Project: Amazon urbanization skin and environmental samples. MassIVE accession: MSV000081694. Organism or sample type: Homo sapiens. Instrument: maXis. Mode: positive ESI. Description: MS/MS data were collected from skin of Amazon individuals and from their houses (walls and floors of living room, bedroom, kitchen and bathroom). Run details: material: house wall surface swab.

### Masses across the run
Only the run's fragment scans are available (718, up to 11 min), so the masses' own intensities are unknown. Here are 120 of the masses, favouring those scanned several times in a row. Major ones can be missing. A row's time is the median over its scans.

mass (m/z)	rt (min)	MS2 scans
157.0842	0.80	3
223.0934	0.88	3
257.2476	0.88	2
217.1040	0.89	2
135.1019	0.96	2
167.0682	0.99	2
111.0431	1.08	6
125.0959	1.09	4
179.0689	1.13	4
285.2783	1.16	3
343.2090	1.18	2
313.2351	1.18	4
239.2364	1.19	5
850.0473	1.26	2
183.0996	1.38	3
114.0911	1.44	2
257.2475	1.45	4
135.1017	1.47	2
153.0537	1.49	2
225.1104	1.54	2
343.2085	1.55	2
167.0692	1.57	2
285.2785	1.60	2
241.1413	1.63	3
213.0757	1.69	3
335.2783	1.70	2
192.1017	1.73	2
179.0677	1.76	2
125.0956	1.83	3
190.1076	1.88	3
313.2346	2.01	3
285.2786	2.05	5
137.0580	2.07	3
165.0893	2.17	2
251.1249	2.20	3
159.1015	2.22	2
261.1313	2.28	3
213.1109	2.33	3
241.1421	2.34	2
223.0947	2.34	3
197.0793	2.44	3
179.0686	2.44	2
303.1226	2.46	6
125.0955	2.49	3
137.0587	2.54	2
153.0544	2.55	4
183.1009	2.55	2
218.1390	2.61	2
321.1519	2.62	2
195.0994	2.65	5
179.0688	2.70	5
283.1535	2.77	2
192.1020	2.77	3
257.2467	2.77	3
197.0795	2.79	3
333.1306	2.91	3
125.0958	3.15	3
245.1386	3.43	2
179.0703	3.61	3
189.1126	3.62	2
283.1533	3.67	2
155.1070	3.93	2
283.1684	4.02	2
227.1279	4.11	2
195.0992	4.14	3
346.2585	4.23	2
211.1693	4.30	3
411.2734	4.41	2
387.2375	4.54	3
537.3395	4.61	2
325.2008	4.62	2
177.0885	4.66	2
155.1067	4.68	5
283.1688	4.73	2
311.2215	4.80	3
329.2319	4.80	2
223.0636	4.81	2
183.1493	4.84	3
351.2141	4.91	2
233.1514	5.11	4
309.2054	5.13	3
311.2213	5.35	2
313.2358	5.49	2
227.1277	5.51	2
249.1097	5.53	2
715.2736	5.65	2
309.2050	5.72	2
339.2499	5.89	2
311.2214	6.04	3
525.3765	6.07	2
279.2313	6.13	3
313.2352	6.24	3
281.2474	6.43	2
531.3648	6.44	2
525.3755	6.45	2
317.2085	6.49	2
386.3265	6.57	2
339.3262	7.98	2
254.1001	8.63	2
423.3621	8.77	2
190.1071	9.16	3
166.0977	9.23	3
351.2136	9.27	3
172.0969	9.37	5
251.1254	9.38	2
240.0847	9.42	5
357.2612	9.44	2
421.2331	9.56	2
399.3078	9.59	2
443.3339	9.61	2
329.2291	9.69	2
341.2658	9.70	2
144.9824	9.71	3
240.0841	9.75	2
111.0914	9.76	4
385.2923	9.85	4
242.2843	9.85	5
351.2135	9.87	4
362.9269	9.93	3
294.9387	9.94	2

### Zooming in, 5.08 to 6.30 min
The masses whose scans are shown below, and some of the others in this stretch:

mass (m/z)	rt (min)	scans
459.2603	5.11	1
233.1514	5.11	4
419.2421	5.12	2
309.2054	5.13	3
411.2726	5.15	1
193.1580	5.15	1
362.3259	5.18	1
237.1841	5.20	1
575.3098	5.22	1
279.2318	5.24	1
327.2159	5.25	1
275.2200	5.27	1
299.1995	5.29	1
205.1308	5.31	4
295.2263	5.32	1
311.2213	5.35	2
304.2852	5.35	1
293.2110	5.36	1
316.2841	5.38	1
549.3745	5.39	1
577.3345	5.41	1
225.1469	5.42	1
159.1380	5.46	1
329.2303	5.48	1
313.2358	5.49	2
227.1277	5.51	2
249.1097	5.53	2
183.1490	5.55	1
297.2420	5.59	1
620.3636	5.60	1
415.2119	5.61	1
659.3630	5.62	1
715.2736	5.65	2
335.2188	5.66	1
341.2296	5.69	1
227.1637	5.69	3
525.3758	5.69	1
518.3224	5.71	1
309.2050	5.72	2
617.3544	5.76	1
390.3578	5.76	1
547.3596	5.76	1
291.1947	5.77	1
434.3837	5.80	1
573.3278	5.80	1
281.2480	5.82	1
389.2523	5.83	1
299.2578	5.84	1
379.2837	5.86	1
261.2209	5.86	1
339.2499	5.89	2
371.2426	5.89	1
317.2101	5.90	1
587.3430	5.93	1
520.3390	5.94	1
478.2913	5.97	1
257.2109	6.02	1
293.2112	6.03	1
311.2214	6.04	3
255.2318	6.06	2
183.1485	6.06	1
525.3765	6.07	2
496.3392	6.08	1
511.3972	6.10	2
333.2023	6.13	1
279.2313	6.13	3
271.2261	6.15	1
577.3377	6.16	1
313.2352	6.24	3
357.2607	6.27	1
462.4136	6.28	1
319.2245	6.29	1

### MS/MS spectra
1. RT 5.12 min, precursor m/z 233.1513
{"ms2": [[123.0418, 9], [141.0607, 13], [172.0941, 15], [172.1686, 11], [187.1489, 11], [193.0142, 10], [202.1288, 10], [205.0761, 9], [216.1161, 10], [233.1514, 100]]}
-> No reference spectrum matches. No formula scored well.

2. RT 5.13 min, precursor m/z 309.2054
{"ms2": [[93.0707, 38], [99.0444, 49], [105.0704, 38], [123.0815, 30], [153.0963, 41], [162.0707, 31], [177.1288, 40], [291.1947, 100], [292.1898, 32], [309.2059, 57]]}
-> Ion formula probably C18H29O4+. Some main peaks are unassigned, so the spectrum may be mixed.

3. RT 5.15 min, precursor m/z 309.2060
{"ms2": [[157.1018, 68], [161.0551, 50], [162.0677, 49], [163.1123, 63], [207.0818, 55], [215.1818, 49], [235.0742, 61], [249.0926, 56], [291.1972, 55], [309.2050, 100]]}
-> Ion formula C18H29O4+; adduct and structure open. Some main peaks are unassigned, so the spectrum may be mixed.

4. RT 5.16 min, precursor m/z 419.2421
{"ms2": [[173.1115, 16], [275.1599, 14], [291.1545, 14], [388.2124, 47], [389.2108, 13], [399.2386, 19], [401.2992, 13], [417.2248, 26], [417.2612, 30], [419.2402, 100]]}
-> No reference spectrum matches. No formula scored well.

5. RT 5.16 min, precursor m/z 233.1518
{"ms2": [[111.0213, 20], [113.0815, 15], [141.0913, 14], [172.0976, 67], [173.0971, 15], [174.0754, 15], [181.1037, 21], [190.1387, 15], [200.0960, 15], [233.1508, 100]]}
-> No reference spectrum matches. No formula scored well. Low-mass fragments fit 113.0815 C4H9N4+.

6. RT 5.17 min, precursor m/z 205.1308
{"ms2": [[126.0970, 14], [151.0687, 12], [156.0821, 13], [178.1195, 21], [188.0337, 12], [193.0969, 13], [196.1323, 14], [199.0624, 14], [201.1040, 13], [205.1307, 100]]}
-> Ion formula probably C10H18N2NaO+. This ion alone may not settle the call. Some main peaks are unassigned, so the spectrum may be mixed.

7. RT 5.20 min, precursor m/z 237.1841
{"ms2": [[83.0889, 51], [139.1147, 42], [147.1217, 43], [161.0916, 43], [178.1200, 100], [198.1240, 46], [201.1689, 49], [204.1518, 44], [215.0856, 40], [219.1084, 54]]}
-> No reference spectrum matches. No formula scored well.

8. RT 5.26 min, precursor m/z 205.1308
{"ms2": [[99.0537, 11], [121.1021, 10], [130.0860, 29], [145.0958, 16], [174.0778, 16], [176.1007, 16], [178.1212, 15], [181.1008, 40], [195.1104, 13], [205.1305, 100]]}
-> Ion formula probably C10H18N2NaO+. This spectrum alone may not be enough to confirm it.

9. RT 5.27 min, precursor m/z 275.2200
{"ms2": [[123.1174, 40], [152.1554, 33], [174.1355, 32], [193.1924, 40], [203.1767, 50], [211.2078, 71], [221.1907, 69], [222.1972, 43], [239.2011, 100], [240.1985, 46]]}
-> Ion formula probably C15H31O4+. A better scan would help confirm this. Some main peaks are unassigned, so the spectrum may be mixed.

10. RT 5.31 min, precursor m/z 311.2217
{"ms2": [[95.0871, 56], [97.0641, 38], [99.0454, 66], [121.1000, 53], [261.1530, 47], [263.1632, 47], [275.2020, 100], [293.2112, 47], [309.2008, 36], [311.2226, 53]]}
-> Ion formula probably C18H31O4+. A better scan would help confirm this.

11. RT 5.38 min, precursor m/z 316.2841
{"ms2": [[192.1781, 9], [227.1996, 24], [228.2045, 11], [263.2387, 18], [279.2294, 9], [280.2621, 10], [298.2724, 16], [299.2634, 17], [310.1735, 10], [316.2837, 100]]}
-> Ion formula C18H38NO3+; adduct and structure open.

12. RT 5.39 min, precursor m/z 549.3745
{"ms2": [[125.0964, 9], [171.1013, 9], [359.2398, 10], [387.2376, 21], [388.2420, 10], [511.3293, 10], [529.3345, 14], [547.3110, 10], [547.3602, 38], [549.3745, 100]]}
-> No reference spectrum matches. No formula scored well.

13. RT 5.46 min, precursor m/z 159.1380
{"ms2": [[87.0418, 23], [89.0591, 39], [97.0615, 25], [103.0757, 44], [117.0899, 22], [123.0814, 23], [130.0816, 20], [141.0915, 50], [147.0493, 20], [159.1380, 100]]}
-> Likely formula C9H18O2 ([M+H]+, ion C9H19O2+).

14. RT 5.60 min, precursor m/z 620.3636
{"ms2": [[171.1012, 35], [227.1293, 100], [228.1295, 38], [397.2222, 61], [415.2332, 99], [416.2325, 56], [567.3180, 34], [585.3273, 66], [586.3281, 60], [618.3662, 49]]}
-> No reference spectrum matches. No formula scored well. Neutral losses: H2O + NH3 to 585.3273.

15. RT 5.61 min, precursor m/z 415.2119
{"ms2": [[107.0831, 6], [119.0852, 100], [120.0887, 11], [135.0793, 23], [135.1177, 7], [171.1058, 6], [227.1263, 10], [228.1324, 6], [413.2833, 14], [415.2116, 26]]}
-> Likely formula C24H30O6 ([M+H]+, ion C24H31O6+).
Assigned peaks:
  119.0852 C9H11+
  135.0793 C9H11O+
  135.1177 C10H15+
  227.1263 C12H19O4+
  415.2116 precursor

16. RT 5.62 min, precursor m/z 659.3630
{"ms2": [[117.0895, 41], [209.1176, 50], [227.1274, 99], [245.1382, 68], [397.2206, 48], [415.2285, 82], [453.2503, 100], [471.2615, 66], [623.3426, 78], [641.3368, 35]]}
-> Ion formula probably C33H55O13+. A better scan would help confirm this.
Assigned peaks:
  209.1176 C12H17O3+
  227.1274 C12H19O4+
  245.1382 C12H21O5+
  397.2206 C21H33O7+
  453.2503 C24H37O8+
  471.2615 C24H39O9+
  623.3426 C33H51O11+

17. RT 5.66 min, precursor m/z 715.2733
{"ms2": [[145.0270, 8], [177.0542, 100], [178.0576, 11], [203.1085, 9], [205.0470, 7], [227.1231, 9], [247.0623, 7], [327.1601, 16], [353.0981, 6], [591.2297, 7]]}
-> [M+H]+ of C40H42O12; best candidate, uncertain: COc1cc(C=CC(=O)OCC(Cc2ccc(O)c(OC)c2)C(COC(=O)C=Cc2ccc(O)c(OC)c2)Cc2ccc(O)c(OC)c2)ccc1O. Likely class: Dibenzylbutane lignans. A better scan would help confirm this.
Assigned peaks:
  177.0542 C10H9O3+
  327.1601 C20H23O4+
Candidates for C40H42O12 [M+H]+, with the chance of each:
  COc1cc(C=CC(=O)OCC(Cc2ccc(O)c(OC)c2)C(COC(=O)C=Cc2ccc(O)c(OC)c2)Cc2ccc(O)c(OC)c2)ccc1O (0.68)
  COc1ccc(C=CC(=O)OCC(Cc2ccc(O)c(OC)c2)C(COC(=O)C=Cc2ccc(O)c(OC)c2)Cc2ccc(O)c(OC)c2)cc1O (0.04)
  something else (0.28)

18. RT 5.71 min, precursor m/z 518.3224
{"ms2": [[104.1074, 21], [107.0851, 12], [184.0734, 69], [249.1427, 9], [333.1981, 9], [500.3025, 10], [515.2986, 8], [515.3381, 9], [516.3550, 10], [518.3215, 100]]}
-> lysophosphatidylcholine; LPC 18:3; C26H48NO7P; [M+H]+. The chain is known only by its carbons and double bonds.
Assigned peaks:
  104.1074 C5H14NO+
  107.0851 C8H11+
  184.0734 C5H15NO4P+
  518.3215 precursor

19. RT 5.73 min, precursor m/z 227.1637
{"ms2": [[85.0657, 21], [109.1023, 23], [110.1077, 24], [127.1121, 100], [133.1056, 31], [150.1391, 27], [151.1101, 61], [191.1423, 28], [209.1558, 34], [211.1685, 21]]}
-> Ion formula C13H23O3+; adduct and structure open. A better scan would help confirm this.

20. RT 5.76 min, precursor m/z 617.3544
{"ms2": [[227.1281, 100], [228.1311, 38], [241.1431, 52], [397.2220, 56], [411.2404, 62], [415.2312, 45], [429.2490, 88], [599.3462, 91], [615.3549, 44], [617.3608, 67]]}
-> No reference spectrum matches. Tentative formulas, best first: C32H49N4O8+ 0.17. Neutral losses: H2O to 599.3462.

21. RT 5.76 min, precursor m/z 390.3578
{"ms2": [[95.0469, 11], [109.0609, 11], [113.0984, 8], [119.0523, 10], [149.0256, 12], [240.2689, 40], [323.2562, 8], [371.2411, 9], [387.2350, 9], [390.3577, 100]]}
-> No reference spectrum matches. No formula scored well.

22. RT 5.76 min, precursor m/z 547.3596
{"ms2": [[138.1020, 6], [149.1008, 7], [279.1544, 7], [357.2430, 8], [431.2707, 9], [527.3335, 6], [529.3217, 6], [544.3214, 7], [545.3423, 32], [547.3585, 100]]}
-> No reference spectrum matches. No formula scored well. Low-mass fragments fit 138.1020 C7H12N3+.

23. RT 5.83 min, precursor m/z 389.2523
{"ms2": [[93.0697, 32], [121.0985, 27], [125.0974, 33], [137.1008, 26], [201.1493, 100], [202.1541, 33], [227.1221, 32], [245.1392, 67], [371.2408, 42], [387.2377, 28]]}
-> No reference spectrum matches. Tentative formulas, best first: C18H38NaO7+ 0.10. Neutral losses: H2O to 371.2408. Low-mass fragments fit 93.0697 C7H9+.

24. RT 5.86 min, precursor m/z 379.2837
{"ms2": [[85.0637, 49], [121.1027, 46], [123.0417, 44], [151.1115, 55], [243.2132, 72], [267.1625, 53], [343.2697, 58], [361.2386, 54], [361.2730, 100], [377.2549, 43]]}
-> Ion formula probably C23H39O4+. Some main peaks are unassigned, so the spectrum may be mixed.

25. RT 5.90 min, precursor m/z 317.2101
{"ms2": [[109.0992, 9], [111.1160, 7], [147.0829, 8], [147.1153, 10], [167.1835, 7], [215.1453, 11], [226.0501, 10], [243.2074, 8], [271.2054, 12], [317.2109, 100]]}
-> Likely formula C20H28O3 ([M+H]+, ion C20H29O3+).

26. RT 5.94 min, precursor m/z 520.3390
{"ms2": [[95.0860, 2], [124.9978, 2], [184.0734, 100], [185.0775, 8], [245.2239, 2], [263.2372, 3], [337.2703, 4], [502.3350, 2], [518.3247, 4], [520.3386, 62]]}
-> Probably LPC 18:2, C26H50NO7P, as [M+H]+.
Assigned peaks:
  184.0734 C5H15NO4P+
  520.3386 precursor

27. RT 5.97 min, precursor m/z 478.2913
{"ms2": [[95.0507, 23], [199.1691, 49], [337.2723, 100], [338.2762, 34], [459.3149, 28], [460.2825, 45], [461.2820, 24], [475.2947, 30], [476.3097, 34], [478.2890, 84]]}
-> [M+H]+ of LPE 18:2, C23H44NO7P (rule-based lipid annotation). Double-bond position and branching are not determined.
Assigned peaks:
  199.1691 C12H23O2+
  337.2723 C21H37O3+
  460.2825 C23H43NO6P+
  478.2890 precursor

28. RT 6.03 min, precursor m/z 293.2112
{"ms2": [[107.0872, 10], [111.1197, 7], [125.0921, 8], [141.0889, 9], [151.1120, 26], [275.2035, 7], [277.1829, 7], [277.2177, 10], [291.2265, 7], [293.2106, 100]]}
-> Ion formula C18H29O3+; adduct and structure open.

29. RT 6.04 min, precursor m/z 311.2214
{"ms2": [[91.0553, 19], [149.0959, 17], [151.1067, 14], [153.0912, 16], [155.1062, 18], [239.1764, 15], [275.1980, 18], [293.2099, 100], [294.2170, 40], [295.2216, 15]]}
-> Ion formula C18H31O4+; adduct and structure open.
Assigned peaks:
  91.0553 C7H7+
  149.0959 C10H13O+
  153.0912 C9H13O2+
  155.1062 C9H15O2+
  293.2099 C18H29O3+
  294.2170 C18H30O3+•

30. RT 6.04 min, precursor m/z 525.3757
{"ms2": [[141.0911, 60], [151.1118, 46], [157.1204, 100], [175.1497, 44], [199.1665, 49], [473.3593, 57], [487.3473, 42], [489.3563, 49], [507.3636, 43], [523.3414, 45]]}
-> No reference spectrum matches. No formula scored well. Neutral losses: H2O to 507.3636, 2 H2O to 489.3563.

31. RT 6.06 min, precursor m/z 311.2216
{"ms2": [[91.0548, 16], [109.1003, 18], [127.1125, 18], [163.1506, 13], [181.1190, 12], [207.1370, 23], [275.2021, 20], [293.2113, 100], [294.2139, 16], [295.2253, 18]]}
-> Ion formula C18H31O4+; adduct and structure open.
Assigned peaks:
  91.0548 C7H7+
  109.1003 C8H13+
  127.1125 C8H15O+
  207.1370 C13H19O2+
  275.2021 C18H27O2+
  293.2113 C18H29O3+

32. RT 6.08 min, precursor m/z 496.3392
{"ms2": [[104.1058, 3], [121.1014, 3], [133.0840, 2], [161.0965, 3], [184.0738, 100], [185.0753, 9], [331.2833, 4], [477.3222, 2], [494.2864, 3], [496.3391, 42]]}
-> Lipid: LPC 16:0 (C24H50NO7P, [M+H]+). The spectrum gives chain length, not branching or attachment site.
Assigned peaks:
  184.0738 C5H15NO4P+
  496.3391 precursor

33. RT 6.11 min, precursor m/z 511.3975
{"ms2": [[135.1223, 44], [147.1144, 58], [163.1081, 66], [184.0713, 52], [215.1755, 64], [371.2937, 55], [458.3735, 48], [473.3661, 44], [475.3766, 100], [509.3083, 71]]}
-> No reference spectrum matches. No formula scored well. Neutral losses: 2 H2O to 475.3766.

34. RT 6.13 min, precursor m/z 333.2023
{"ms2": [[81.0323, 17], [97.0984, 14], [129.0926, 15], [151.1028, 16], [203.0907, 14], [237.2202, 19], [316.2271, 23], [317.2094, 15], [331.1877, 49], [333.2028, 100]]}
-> Ion formula probably C18H30NaO4+. This ion alone may not settle the call. Some main peaks are unassigned, so the spectrum may be mixed.

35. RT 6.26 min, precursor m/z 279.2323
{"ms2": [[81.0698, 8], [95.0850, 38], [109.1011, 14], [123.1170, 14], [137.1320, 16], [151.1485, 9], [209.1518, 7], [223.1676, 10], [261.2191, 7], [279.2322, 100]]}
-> Ion formula C18H31O2+; adduct and structure open. Likely class: Fatty Acyls.
Assigned peaks:
  81.0698 C6H9+
  95.0850 C7H11+
  109.1011 C8H13+
  123.1170 C9H15+
  137.1320 C10H17+
  151.1485 C11H19+
  279.2322 precursor

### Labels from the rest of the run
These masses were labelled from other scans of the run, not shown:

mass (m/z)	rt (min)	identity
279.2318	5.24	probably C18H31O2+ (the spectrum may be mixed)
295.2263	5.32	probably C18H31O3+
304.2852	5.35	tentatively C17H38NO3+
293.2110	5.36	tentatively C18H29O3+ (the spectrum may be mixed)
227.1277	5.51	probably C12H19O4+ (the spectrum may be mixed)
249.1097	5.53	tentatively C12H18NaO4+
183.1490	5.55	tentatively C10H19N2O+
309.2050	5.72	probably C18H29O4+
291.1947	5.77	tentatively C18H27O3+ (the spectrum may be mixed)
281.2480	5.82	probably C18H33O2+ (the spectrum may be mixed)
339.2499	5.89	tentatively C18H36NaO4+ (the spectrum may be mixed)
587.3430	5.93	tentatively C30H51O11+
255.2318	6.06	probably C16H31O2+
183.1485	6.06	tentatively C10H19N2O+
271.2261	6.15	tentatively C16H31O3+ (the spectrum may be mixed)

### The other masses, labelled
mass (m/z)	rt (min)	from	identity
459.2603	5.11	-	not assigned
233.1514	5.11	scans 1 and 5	not assigned
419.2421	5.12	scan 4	not assigned
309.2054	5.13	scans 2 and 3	tentatively C18H29O4+ (the spectrum may be mixed)
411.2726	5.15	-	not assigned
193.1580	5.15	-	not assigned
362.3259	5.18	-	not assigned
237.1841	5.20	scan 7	not assigned
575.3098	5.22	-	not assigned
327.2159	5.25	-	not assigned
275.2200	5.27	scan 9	tentatively C15H31O4+ (the spectrum may be mixed)
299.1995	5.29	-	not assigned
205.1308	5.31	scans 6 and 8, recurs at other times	tentatively C10H18N2NaO+ (the spectrum may be mixed) (perhaps background, or a peak's tail)
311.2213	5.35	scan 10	tentatively C18H31O4+
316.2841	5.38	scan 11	probably C18H38NO3+
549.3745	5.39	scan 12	not assigned
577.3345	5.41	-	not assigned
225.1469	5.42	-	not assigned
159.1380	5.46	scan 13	probably C9H18O2 [M+H]+
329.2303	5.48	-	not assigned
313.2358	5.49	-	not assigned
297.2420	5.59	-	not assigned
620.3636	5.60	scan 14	not assigned
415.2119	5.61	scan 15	probably C24H30O6 [M+H]+
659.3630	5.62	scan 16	tentatively C33H55O13+
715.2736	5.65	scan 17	tentatively COc1cc(C=CC(=O)OCC(Cc2ccc(O)c(OC)c2)C(COC(=O)C=Cc2ccc(O)c(OC)c2)Cc2ccc(O)c(OC)c2)ccc1O, C40H42O12 [M+H]+
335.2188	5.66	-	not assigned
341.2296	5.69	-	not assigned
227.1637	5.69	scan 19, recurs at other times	probably C13H23O3+ (perhaps background, or a peak's tail)
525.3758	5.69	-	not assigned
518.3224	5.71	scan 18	LPC 18:3, C26H48NO7P [M+H]+
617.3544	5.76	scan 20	not assigned
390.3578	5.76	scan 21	not assigned
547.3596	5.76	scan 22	not assigned
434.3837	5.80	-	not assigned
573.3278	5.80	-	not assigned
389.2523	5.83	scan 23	not assigned
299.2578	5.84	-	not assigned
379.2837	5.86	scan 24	tentatively C23H39O4+ (the spectrum may be mixed)
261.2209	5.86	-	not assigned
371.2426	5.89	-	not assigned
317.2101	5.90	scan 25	probably C20H28O3 [M+H]+
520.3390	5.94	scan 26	likely LPC 18:2, C26H50NO7P [M+H]+
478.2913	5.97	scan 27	LPE 18:2, C23H44NO7P [M+H]+
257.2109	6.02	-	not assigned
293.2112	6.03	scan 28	probably C18H29O3+
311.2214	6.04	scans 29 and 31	C18H31O4+
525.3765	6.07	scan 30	not assigned
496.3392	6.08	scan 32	LPC 16:0, C24H50NO7P [M+H]+
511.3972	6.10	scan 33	not assigned
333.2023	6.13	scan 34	tentatively C18H30NaO4+ (the spectrum may be mixed)
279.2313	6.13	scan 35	C18H31O2+
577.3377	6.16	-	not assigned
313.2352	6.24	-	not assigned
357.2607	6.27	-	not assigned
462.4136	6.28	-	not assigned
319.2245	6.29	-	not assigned